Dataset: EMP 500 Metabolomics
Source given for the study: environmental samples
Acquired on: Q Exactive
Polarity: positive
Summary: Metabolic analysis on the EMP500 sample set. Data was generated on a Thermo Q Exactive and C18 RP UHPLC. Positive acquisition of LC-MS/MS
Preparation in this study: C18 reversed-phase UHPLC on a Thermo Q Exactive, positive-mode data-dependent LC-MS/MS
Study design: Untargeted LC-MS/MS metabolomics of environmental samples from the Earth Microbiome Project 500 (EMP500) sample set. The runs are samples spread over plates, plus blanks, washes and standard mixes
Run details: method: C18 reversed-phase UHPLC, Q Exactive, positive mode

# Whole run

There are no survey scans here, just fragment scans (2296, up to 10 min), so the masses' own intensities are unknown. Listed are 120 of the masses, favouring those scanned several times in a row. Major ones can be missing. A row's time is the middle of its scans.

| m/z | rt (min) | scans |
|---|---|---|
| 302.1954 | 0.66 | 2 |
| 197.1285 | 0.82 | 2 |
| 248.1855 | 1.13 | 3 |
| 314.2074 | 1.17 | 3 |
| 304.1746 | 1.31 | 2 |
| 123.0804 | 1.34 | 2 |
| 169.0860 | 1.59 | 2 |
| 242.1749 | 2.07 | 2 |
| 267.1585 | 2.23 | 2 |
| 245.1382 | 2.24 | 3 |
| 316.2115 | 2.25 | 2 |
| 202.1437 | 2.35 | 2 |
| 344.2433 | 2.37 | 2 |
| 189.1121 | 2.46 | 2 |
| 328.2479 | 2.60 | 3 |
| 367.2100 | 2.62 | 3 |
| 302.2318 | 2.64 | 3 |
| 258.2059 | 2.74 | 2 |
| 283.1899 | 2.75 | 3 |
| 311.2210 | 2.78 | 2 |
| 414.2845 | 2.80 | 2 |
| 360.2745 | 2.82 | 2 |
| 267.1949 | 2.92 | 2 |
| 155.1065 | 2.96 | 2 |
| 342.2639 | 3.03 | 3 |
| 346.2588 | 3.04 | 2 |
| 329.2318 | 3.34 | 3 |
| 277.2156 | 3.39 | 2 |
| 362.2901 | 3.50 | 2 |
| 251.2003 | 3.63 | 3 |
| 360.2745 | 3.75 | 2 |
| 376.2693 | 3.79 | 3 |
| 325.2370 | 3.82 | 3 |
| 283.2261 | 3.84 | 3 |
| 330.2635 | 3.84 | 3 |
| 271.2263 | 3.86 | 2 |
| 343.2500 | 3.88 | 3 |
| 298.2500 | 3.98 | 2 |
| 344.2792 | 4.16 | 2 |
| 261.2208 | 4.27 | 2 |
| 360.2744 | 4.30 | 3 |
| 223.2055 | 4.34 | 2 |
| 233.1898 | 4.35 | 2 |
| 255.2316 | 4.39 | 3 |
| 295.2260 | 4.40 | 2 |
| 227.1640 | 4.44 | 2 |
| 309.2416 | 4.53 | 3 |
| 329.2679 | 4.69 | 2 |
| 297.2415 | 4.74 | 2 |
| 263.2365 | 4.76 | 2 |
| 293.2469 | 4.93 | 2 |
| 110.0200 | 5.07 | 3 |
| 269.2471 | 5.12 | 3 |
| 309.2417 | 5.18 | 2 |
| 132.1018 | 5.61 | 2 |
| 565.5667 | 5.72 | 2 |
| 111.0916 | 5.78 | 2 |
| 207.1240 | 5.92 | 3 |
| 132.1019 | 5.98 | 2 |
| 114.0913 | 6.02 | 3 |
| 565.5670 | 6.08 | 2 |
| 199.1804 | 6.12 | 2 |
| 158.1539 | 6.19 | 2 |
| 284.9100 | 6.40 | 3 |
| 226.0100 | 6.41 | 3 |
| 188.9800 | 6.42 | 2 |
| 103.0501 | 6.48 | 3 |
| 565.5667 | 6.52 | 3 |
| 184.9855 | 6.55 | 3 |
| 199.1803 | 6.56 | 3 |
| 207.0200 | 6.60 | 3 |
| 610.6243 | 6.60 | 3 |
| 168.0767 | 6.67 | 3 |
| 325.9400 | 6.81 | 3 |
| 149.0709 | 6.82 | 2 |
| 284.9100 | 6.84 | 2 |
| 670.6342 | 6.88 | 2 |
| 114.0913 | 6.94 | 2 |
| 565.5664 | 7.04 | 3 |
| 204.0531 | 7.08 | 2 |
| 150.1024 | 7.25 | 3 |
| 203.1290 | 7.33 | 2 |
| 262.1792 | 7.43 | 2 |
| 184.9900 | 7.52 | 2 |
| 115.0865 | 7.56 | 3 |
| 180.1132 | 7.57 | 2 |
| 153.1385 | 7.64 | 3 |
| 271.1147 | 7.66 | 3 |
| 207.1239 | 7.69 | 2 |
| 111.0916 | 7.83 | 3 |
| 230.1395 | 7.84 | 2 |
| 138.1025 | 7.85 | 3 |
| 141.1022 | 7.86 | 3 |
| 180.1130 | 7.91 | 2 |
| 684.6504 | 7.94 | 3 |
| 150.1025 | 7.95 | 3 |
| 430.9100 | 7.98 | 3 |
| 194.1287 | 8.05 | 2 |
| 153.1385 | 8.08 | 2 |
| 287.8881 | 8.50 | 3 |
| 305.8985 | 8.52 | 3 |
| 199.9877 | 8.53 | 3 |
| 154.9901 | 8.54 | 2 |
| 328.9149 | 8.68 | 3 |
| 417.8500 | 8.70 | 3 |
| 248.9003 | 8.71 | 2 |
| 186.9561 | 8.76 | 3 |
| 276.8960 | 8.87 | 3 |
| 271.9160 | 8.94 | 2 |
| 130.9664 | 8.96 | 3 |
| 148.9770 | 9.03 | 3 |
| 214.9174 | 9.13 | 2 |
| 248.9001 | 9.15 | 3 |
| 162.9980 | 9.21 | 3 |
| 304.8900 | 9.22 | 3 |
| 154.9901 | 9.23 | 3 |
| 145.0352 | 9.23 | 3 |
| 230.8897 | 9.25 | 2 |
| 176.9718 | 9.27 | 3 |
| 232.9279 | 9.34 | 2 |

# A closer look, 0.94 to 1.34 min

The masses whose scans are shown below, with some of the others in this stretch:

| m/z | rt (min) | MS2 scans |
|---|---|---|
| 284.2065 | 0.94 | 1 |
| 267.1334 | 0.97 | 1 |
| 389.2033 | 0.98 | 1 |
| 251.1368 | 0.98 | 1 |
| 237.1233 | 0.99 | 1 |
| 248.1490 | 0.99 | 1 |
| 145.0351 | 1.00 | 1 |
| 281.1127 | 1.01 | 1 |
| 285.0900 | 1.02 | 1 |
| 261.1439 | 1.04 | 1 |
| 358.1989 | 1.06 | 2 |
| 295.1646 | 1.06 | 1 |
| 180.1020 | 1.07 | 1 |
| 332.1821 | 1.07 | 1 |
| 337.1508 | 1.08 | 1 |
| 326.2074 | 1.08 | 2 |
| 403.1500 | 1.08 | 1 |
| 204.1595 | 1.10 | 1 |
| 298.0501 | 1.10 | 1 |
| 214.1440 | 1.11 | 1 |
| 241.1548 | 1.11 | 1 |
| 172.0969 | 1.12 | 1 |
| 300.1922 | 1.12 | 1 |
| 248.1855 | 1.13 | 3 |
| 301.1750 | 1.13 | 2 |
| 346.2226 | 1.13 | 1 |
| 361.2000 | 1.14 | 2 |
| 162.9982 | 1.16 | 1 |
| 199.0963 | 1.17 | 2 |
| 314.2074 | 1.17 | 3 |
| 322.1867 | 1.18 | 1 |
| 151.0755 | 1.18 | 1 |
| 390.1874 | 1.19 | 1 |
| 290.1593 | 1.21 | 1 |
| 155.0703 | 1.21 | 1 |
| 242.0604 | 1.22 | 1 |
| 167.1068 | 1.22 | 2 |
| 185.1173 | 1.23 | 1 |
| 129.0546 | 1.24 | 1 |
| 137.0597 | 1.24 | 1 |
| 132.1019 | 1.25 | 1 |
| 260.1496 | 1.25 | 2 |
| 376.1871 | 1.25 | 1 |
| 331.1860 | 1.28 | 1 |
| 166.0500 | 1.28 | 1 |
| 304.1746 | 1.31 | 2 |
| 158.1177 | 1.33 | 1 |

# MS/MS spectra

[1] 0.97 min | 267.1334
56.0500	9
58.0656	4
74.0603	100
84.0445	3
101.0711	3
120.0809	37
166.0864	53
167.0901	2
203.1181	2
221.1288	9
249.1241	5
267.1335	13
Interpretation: Level 2: H-Thr-Phe-OH | C13H18N2O4 | [M+H]+ | CC(O)C(N)C(=O)NC(Cc1ccccc1)C(=O)O. (Organic acids and derivatives / Carboxylic acids and derivatives).
Peak assignments: 56.0500: C3H6N+ | 58.0656: C3H8N+ | 74.0603: C3H8NO+ | 84.0445: C4H6NO+ | 101.0711: C4H9N2O+ | 120.0809: C8H10N+ phenylalanine immonium | 166.0864: C9H12NO2+ from *NC(Cc1ccccc1)C(=O)O | 203.1181: C12H15N2O+ loss of CH2O2 + H2O | 221.1288: C12H17N2O2+ loss of CH2O2 | 249.1241: C13H17N2O3+ loss of H2O | 267.1335: C13H19N2O4+ precursor

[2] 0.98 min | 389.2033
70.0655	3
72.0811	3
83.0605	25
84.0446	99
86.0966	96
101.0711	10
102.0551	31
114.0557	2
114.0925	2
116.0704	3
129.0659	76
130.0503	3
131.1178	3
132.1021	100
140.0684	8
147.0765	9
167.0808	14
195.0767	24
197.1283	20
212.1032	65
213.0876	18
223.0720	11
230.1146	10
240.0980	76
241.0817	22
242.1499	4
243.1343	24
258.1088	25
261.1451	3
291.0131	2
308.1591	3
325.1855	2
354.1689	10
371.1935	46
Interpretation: C16H29N4O7+; most likely C16H28N4O7 as [M+H]+. No structure assigned.
Peak assignments: 83.0605: C4H7N2+ | 84.0446: C4H6NO+ | 86.0966: C5H12N+ | 101.0711: C4H9N2O+ | 102.0551: C4H8NO2+ | 129.0659: C5H9N2O2+ | 132.1021: C6H14NO2+ | 147.0765: C5H11N2O3+ | 167.0808: C8H11N2O2+ | 195.0767: C9H11N2O3+ | 197.1283: C10H17N2O2+ | 212.1032: C9H14N3O3+ | 213.0876: C9H13N2O4+ | 240.0980: C10H14N3O4+ | 241.0817: C10H13N2O5+ | 243.1343: C11H19N2O4+ | 258.1088: C10H16N3O5+ | 371.1935: C16H27N4O6+ loss of H2O

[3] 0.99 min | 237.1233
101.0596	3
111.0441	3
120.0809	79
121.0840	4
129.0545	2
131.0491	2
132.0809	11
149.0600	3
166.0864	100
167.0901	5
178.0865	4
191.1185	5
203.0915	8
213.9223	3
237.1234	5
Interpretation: C12H17N2O3+; most likely C12H16N2O3 as [M+H]+. No structure assigned. Class: Carboxylic acids and derivatives.
Candidates for C12H16N2O3 [M+H]+, with the chance of each: Ala-phe, CC(N)C(=O)NC(Cc1ccccc1)C(=O)O, p=0.30 | none of these, p=0.70
Peak assignments: 120.0809: C8H10N+ | 132.0809: C9H10N+ | 166.0864: C9H12NO2+ loss of C3H5NO | 178.0865: C10H12NO2+ loss of C2H5NO | 191.1185: C11H15N2O+ loss of CH2O2 | 237.1234: C12H17N2O3+ precursor

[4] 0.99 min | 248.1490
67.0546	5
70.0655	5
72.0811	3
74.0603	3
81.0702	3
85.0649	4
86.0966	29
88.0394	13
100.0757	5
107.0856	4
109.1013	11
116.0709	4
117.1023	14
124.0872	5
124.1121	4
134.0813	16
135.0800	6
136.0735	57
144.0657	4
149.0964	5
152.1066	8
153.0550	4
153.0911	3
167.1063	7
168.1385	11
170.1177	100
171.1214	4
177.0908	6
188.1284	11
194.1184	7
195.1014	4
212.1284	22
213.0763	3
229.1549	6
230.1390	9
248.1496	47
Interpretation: C11H22NO5+; most likely C11H21NO5 as [M+H]+. No structure assigned. Class: Carboxylic acids and derivatives.
Peak assignments: 67.0546: C5H7+ | 70.0655: C4H8N+ | 86.0966: C5H12N+ | 88.0394: C3H6NO2+ | 100.0757: C5H10NO+ | 109.1013: C8H13+ | 116.0709: C5H10NO2+ | 124.1121: C8H14N+ | 134.0813: C5H12NO3+ | 135.0800: C9H11O+ | 149.0964: C10H13O+ | 152.1066: C9H14NO+ | 167.1063: C10H15O2+ | 168.1385: C10H18NO+ loss of CH4O4 | 170.1177: C9H16NO2+ loss of C2H6O3 | 177.0908: C11H13O2+ | 188.1284: C9H18NO3+ loss of C2H4O2 | 194.1184: C11H16NO2+ loss of 3 H2O | 195.1014: C11H15O3+ loss of 2 H2O + NH3 | 212.1284: C11H18NO3+ loss of 2 H2O | 230.1390: C11H20NO4+ loss of H2O | 248.1496: C11H22NO5+ precursor

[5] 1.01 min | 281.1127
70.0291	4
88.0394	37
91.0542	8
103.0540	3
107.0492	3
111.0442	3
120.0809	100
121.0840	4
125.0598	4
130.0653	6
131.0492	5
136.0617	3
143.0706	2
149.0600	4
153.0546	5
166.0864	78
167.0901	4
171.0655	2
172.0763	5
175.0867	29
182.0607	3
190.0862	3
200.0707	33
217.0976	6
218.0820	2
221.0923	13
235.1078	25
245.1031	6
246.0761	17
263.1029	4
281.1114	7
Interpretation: Level 2: Asp-Phe | C13H16N2O5 | [M+H]+ | NC(CC(=O)O)C(O)=NC(Cc1ccccc1)C(=O)O. Class: Organic acids and derivatives > Carboxylic acids and derivatives.
Peak assignments: 70.0291: C3H4NO+ | 88.0394: C3H6NO2+ | 91.0542: C7H7+ benzyl/tropylium | 103.0540: C8H7+ | 107.0492: C7H7O+ | 120.0809: C8H10N+ phenylalanine immonium | 130.0653: C9H8N+ | 131.0492: C9H7O+ | 149.0600: C9H9O2+ from *C(Cc1ccccc1)C(=O)O | 166.0864: C9H12NO2+ | 172.0763: C11H10NO+ | 175.0867: C10H11N2O+ | 182.0607: C12H8NO+ | 190.0862: C11H12NO2+ loss of C2H5NO3 | 200.0707: C12H10NO2+ | 217.0976: C12H13N2O2+ loss of CH2O2 + H2O | 218.0820: C12H12NO3+ loss of CH5NO2 | 221.0923: C11H13N2O3+ from *C(N)C(O)=NC(Cc1ccccc1)C(=O)O | 235.1078: C12H15N2O3+ loss of CH2O2 | 246.0761: C13H12NO4+ loss of H2O + NH3 | 263.1029: C13H15N2O4+ loss of H2O | 281.1114: C13H17N2O5+ precursor

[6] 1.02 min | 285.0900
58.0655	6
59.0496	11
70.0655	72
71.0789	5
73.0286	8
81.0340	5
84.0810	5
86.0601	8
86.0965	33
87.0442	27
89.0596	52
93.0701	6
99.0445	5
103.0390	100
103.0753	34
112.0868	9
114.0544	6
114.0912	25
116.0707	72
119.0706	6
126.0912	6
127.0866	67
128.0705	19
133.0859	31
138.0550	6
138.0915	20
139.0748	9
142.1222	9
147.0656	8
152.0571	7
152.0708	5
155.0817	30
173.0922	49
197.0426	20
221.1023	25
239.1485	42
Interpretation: Ranked ion formulas (unconfirmed): C12H17N2O4S+ 0.55. The first would be C12H16N2O4S as [M+H]+. Assuming C12H17N2O4S+: fragment formulas: 173.0922 C7H13N2O3+, 155.0817 C7H11N2O2+, 152.0708 C8H10NO2+, 147.0656 C6H11O4+, 139.0748 C8H11O2+, 138.0915 C8H12NO+, 138.0550 C7H8NO2+, 133.0859 C6H13O3+, 128.0705 C6H10NO2+, 127.0866 C6H11N2O+, 126.0912 C7H12NO+, 119.0706 C5H11O3+, 116.0707 C5H10NO2+, 114.0912 C6H12NO+, 114.0544 C5H8NO2+, 103.0753 C5H11O2+, 103.0390 C4H7O3+, 99.0445 C5H7O2+, 93.0701 C7H9+, 89.0596 C4H9O2+, 87.0442 C4H7O2+, 86.0965 C5H12N+, 86.0601 C4H8NO+, 84.0810 C5H10N+, 81.0340 C5H5O+, 73.0286 C3H5O2+, 70.0655 C4H8N+, 59.0496 C3H7O+, 58.0655 C3H8N+.

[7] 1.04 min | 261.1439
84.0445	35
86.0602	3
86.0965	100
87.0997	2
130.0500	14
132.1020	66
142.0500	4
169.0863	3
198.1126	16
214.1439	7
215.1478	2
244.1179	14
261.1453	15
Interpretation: [M+H]+ of gamma-Glutamylleucine (C11H20N2O5); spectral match. CC(C)CC(NC(=O)CCC(N)C(=O)O)C(=O)O A positional isomer or stereoisomer could give the same spectrum. Class: Organic acids and derivatives / Carboxylic acids and derivatives.
Peak assignments: 84.0445: C4H6NO+ | 86.0602: C4H8NO+ | 86.0965: C5H12N+ | 130.0500: C5H8NO3+ | 132.1020: C6H14NO2+ | 142.0500: C6H8NO3+ | 169.0863: C9H13O3+ loss of C2H8N2O2 | 198.1126: C10H16NO3+ loss of CH5NO2 | 244.1179: C11H18NO5+ loss of NH3 | 261.1453: C11H21N2O5+ precursor

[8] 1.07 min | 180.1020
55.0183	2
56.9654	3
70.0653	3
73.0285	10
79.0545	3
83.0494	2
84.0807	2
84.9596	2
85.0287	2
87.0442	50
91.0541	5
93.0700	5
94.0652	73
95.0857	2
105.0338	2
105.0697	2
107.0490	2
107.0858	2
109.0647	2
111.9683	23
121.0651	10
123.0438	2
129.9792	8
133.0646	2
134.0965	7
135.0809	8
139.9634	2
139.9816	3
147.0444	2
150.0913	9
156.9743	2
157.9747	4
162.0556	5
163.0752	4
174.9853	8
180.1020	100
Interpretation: Ion formula C10H14NO2+; adduct and structure open.
Peak assignments: 73.0285: C3H5O2+ | 87.0442: C4H7O2+ loss of C6H7N | 91.0541: C7H7+ loss of C3H7NO2 | 93.0700: C7H9+ loss of C3H5NO2 | 94.0652: C6H8N+ loss of C4H6O2 | 121.0651: C8H9O+ loss of C2H5NO | 134.0965: C9H12N+ loss of CH2O2 | 135.0809: C9H11O+ loss of CH3NO | 150.0913: C9H12NO+ loss of CH2O | 163.0752: C10H11O2+ loss of NH3 | 180.1020: C10H14NO2+ precursor

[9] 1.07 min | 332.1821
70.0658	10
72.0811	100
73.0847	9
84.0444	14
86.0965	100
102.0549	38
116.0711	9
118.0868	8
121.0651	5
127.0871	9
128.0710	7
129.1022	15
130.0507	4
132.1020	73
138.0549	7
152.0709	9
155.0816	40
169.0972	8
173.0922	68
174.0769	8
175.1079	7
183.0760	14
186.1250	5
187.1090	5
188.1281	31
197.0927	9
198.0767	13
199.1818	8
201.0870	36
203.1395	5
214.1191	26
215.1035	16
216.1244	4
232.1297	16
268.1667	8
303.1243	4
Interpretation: C14H26N3O6+; most likely C14H25N3O6 as [M+H]+. No structure assigned.
Peak assignments: 70.0658: C4H8N+ | 72.0811: C4H10N+ | 84.0444: C4H6NO+ | 86.0965: C5H12N+ | 102.0549: C4H8NO2+ | 116.0711: C5H10NO2+ | 118.0868: C5H12NO2+ | 121.0651: C8H9O+ | 127.0871: C6H11N2O+ | 128.0710: C6H10NO2+ | 129.1022: C6H13N2O+ | 132.1020: C6H14NO2+ | 138.0549: C7H8NO2+ | 152.0709: C8H10NO2+ | 155.0816: C7H11N2O2+ | 169.0972: C8H13N2O2+ | 173.0922: C7H13N2O3+ | 174.0769: C7H12NO4+ | 175.1079: C7H15N2O3+ | 183.0760: C8H11N2O3+ | 188.1281: C9H18NO3+ | 197.0927: C9H13N2O3+ | 198.0767: C9H12NO4+ | 201.0870: C8H13N2O4+ | 203.1395: C9H19N2O3+ | 214.1191: C9H16N3O3+ | 215.1035: C9H15N2O4+ | 232.1297: C9H18N3O4+ | 268.1667: C13H22N3O3+ loss of CH2O2 + H2O

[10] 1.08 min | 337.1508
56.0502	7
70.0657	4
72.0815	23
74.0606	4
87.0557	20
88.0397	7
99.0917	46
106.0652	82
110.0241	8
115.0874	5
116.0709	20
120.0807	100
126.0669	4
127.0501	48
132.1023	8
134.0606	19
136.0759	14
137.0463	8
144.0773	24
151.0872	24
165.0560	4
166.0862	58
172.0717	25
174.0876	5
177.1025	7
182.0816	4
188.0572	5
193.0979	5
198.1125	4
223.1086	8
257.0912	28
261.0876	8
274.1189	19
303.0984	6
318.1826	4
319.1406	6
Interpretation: Best ion formula, uncertain: C15H21N4O5+.
Candidates for C15H20N4O5 [M+H]+, with the chance of each: Asn-Gly-Phe, NC(=O)CC(N)C(=O)NCC(=O)NC(Cc1ccccc1)C(=O)O, p=0.12 | Gly-Asn-Phe, NCC(=O)NC(CC(N)=O)C(=O)NC(Cc1ccccc1)C(=O)O, p=0.07 | NCC(=O)NCC(=O)NCC(=O)NC(Cc1ccccc1)C(=O)O (in silico), p=0.04 | none of these, p=0.77
Peak assignments: 56.0502: C3H6N+ | 70.0657: C4H8N+ | 72.0815: C4H10N+ | 87.0557: C3H7N2O+ | 88.0397: C3H6NO2+ | 99.0917: C5H11N2+ | 106.0652: C7H8N+ | 110.0241: C5H4NO2+ | 115.0874: C5H11N2O+ | 116.0709: C5H10NO2+ | 120.0807: C8H10N+ | 127.0501: C5H7N2O2+ | 132.1023: C6H14NO2+ | 134.0606: C8H8NO+ | 136.0759: C8H10NO+ | 137.0463: C5H5N4O+ | 144.0773: C5H10N3O2+ | 151.0872: C8H11N2O+ | 166.0862: C9H12NO2+ | 172.0717: C6H10N3O3+ | 174.0876: C6H12N3O3+ | 177.1025: C10H13N2O+ | 182.0816: C9H12NO3+ | 193.0979: C10H13N2O2+ | 223.1086: C11H15N2O3+ | 257.0912: C14H13N2O3+ | 261.0876: C13H13N2O4+ loss of C2H8N2O | 274.1189: C14H16N3O3+ loss of CH5NO2 | 319.1406: C15H19N4O4+ loss of H2O

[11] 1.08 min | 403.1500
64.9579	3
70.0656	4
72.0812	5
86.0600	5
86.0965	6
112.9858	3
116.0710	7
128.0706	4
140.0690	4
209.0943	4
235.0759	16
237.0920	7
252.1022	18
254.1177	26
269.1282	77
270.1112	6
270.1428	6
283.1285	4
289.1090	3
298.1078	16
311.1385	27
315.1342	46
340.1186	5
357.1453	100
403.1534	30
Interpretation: C20H23N2O7+; most likely C20H22N2O7 as [M+H]+. No structure assigned. Class: Carboxylic acids and derivatives.
Peak assignments: 70.0656: C4H8N+ | 72.0812: C4H10N+ | 86.0600: C4H8NO+ | 86.0965: C5H12N+ | 116.0710: C5H10NO2+ | 235.0759: C16H11O2+ | 237.0920: C16H13O2+ | 252.1022: C16H14NO2+ | 254.1177: C16H16NO2+ | 269.1282: C16H17N2O2+ | 270.1112: C16H16NO3+ | 298.1078: C17H16NO4+ | 311.1385: C18H19N2O3+ loss of C2H4O4 | 315.1342: C17H19N2O4+ loss of C3H4O3 | 340.1186: C19H18NO5+ loss of CH5NO2 | 357.1453: C19H21N2O5+ loss of CH2O2 | 403.1534: C20H23N2O7+ precursor

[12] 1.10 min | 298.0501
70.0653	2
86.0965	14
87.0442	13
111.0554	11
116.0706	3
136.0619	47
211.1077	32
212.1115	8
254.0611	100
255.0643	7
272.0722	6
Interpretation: Losses from the precursor: CO2 to 254.0611. Fragments with one fitting formula: 111.0554 C5H7N2O+, 87.0442 C4H7O2+, 86.0965 C5H12N+.

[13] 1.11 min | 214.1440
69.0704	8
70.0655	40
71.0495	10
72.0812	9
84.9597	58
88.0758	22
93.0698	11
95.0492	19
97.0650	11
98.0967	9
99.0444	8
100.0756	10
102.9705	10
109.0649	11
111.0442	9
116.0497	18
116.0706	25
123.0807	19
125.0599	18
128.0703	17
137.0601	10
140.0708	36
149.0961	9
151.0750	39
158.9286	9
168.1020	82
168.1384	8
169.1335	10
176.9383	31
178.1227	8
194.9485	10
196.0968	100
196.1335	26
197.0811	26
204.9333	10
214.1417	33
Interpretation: C11H20NO3+; most likely C11H19NO3 as [M+H]+. No structure assigned.
Peak assignments: 69.0704: C5H9+ | 70.0655: C4H8N+ | 71.0495: C4H7O+ | 72.0812: C4H10N+ | 88.0758: C4H10NO+ | 93.0698: C7H9+ | 95.0492: C6H7O+ | 97.0650: C6H9O+ | 98.0967: C6H12N+ | 99.0444: C5H7O2+ | 100.0756: C5H10NO+ | 109.0649: C7H9O+ | 111.0442: C6H7O2+ | 116.0497: C8H6N+ | 116.0706: C5H10NO2+ loss of C6H10O | 123.0807: C8H11O+ loss of C3H9NO2 | 125.0599: C7H9O2+ loss of C4H11NO | 128.0703: C6H10NO2+ loss of C5H10O | 137.0601: C8H9O2+ | 140.0708: C7H10NO2+ loss of C4H10O | 149.0961: C10H13O+ | 151.0750: C9H11O2+ | 168.1020: C9H14NO2+ loss of C2H6O | 168.1384: C10H18NO+ loss of CH2O2 | 178.1227: C11H16NO+ loss of 2 H2O | 196.1335: C11H18NO2+ loss of H2O | 214.1417: C11H20NO3+ precursor

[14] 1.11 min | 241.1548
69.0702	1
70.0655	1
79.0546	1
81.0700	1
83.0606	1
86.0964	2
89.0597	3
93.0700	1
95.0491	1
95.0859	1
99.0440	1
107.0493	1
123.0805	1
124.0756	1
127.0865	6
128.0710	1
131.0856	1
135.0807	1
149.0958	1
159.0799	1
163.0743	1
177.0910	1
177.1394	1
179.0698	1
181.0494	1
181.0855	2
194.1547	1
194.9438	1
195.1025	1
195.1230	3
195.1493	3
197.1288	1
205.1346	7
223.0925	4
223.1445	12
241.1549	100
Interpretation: Ion formula C12H21N2O3+; adduct and structure open.
Peak assignments: 69.0702: C5H9+ | 70.0655: C4H8N+ | 79.0546: C6H7+ | 81.0700: C6H9+ | 83.0606: C4H7N2+ | 86.0964: C5H12N+ | 93.0700: C7H9+ | 95.0491: C6H7O+ | 95.0859: C7H11+ | 99.0440: C5H7O2+ | 107.0493: C7H7O+ | 123.0805: C8H11O+ | 124.0756: C7H10NO+ | 127.0865: C6H11N2O+ | 128.0710: C6H10NO2+ | 131.0856: C10H11+ | 135.0807: C9H11O+ | 149.0958: C10H13O+ loss of C2H8N2O2 | 159.0799: C11H11O+ | 177.0910: C11H13O2+ | 177.1394: C11H17N2+ loss of CH2O2 + H2O | 181.0855: C10H13O3+ loss of C2H8N2 | 195.1025: C11H15O3+ loss of CH6N2 | 195.1493: C11H19N2O+ loss of CH2O2 | 197.1288: C10H17N2O2+ loss of C2H4O | 205.1346: C12H17N2O+ loss of 2 H2O | 223.1445: C12H19N2O2+ loss of H2O | 241.1549: C12H21N2O3+ precursor

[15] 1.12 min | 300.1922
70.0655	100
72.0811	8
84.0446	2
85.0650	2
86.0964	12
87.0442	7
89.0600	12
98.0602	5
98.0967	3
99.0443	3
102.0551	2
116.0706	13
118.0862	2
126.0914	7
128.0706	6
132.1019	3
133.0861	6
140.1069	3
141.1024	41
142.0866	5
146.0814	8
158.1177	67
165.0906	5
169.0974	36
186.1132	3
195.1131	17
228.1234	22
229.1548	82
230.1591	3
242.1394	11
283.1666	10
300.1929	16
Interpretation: C14H26N3O4+; most likely C14H25N3O4 as [M+H]+. No structure assigned.
Candidates for C14H25N3O4 [M+H]+, with the chance of each: Ala-Pro-Ile, CCC(C)C(NC(=O)C1CCCN1C(=O)C(C)N)C(=O)O, p=0.48 | Ala-Pro-Leu, CC(C)CC(NC(=O)C1CCCN1C(=O)C(C)N)C(=O)O, p=0.12 | none of these, p=0.40
Peak assignments: 70.0655: C4H8N+ | 72.0811: C4H10N+ | 86.0964: C5H12N+ | 87.0442: C4H7O2+ | 98.0602: C5H8NO+ | 116.0706: C5H10NO2+ | 126.0914: C7H12NO+ | 128.0706: C6H10NO2+ | 141.1024: C7H13N2O+ | 142.0866: C7H12NO2+ | 146.0814: C6H12NO3+ | 158.1177: C8H16NO2+ | 165.0906: C10H13O2+ | 169.0974: C8H13N2O2+ | 195.1131: C10H15N2O2+ | 228.1234: C11H18NO4+ loss of C3H8N2 | 229.1548: C11H21N2O3+ loss of C3H5NO | 242.1394: C12H20NO4+ loss of C2H6N2 | 283.1666: C14H23N2O4+ loss of NH3 | 300.1929: C14H26N3O4+ precursor

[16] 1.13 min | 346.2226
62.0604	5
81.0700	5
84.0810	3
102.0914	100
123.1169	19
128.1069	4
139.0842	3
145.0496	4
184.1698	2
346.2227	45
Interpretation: C17H32NO6+; most likely C17H31NO6 as [M+H]+. No structure assigned.
Candidates for C17H31NO6 [M+H]+, with the chance of each: CC1(C)CC(OC(=O)CCC(=O)OCCO)CC(C)(C)N1CCO (in silico), p=0.16 | CC1(C)CC(OCCOC(=O)CCC(=O)O)CC(C)(C)N1CCO (in silico), p=0.05 | none of these, p=0.79
Peak assignments: 62.0604: C2H8NO+ | 81.0700: C6H9+ | 102.0914: C5H12NO+ | 123.1169: C9H15+ | 145.0496: C6H9O4+ | 346.2227: C17H32NO6+ precursor

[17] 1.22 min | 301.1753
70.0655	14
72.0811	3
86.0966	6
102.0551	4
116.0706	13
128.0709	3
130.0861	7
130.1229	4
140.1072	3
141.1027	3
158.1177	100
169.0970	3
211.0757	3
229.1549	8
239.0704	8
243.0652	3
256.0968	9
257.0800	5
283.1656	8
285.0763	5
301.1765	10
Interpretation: C14H25N2O5+; most likely C14H24N2O5 as [M+H]+. No structure assigned. Class: Carboxylic acids and derivatives.
Peak assignments: 70.0655: C4H8N+ | 86.0966: C5H12N+ | 116.0706: C5H10NO2+ | 130.0861: C6H12NO2+ | 130.1229: C7H16NO+ | 158.1177: C8H16NO2+ | 229.1549: C11H21N2O3+ loss of C3H4O2 | 283.1656: C14H23N2O4+ loss of H2O | 301.1765: C14H25N2O5+ precursor

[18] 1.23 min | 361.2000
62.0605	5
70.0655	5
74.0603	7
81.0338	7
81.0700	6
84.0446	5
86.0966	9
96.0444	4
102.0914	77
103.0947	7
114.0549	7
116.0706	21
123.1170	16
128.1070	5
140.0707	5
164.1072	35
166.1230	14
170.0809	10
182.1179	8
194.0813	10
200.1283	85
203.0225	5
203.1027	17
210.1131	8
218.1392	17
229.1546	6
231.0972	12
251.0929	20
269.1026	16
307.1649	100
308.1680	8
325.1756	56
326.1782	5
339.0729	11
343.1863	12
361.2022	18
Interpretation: Fragments with one fitting formula: 166.1230 C10H16NO+, 164.1072 C10H14NO+, 140.0707 C7H10NO2+, 123.1170 C9H15+, 116.0706 C5H10NO2+, 114.0549 C5H8NO2+, 102.0914 C5H12NO+, 86.0966 C5H12N+, 84.0446 C4H6NO+, 81.0700 C6H9+, 81.0338 C5H5O+, 74.0603 C3H8NO+, 62.0605 C2H8NO+.

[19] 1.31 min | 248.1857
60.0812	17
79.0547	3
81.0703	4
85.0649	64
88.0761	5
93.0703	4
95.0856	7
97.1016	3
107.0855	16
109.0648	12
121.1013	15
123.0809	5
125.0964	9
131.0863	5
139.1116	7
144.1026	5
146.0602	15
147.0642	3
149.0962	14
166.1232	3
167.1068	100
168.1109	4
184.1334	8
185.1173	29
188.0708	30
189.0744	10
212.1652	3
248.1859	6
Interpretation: C12H26NO4+; most likely C12H22O4 as [M+NH4]+. No structure assigned.
Peak assignments: 81.0703: C6H9+ | 85.0649: C5H9O+ | 93.0703: C7H9+ | 95.0856: C7H11+ | 107.0855: C8H11+ | 109.0648: C7H9O+ | 123.0809: C8H11O+ | 125.0964: C8H13O+ | 131.0863: C10H11+ | 139.1116: C9H15O+ | 149.0962: C10H13O+ | 167.1068: C10H15O2+ | 184.1334: C10H18NO2+ | 185.1173: C10H17O3+ | 248.1859: C12H26NO4+ precursor

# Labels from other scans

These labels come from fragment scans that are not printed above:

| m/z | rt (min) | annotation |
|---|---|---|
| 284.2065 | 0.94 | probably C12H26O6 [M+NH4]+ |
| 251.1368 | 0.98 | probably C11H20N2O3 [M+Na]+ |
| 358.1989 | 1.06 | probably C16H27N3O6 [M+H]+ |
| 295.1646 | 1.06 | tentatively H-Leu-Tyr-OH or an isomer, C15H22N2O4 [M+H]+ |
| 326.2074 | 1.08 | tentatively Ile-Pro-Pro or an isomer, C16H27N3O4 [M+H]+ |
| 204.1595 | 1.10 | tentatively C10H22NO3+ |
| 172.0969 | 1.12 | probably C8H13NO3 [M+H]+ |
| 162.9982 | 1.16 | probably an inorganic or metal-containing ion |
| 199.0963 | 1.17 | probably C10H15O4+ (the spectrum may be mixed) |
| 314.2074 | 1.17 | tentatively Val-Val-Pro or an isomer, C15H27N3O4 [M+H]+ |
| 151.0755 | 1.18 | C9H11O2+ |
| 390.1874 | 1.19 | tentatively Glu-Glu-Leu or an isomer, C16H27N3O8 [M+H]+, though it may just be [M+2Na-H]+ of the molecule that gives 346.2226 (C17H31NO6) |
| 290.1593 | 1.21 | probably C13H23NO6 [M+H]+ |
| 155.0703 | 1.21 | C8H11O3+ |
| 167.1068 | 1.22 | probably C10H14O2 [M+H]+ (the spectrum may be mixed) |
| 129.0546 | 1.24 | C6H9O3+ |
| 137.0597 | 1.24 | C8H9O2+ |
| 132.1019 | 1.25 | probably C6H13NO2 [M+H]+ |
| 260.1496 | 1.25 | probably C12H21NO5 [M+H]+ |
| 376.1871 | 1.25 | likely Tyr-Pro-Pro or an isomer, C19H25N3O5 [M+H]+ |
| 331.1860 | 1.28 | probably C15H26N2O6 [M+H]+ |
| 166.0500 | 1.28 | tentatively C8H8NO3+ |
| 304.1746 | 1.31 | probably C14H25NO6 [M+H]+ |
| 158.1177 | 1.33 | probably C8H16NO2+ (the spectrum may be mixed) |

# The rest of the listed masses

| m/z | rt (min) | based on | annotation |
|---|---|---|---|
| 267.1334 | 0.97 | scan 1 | putatively H-Thr-Phe-OH, C13H18N2O4 [M+H]+ |
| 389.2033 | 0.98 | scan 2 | probably C16H28N4O7 [M+H]+ |
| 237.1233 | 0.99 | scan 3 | probably C12H16N2O3 [M+H]+ |
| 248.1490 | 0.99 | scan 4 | probably C11H21NO5 [M+H]+ |
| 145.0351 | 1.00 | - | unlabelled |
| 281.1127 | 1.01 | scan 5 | putatively Asp-Phe, C13H16N2O5 [M+H]+ |
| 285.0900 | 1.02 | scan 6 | unlabelled |
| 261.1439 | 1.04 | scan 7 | putatively gamma-Glutamylleucine or an isomer, C11H20N2O5 [M+H]+ |
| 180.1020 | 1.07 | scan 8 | C10H14NO2+ |
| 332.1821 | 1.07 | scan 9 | probably C14H25N3O6 [M+H]+ |
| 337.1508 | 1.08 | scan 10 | tentatively C15H21N4O5+ |
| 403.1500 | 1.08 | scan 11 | probably C20H22N2O7 [M+H]+ |
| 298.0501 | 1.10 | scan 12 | unlabelled |
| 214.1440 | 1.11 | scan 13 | probably C11H19NO3 [M+H]+ |
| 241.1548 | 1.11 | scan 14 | C12H21N2O3+ |
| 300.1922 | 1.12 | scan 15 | probably C14H25N3O4 [M+H]+ |
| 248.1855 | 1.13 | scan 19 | probably C12H22O4 [M+NH4]+ |
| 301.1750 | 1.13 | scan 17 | probably C14H24N2O5 [M+H]+ |
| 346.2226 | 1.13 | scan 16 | probably C17H31NO6 [M+H]+ |
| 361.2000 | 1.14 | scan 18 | unlabelled |
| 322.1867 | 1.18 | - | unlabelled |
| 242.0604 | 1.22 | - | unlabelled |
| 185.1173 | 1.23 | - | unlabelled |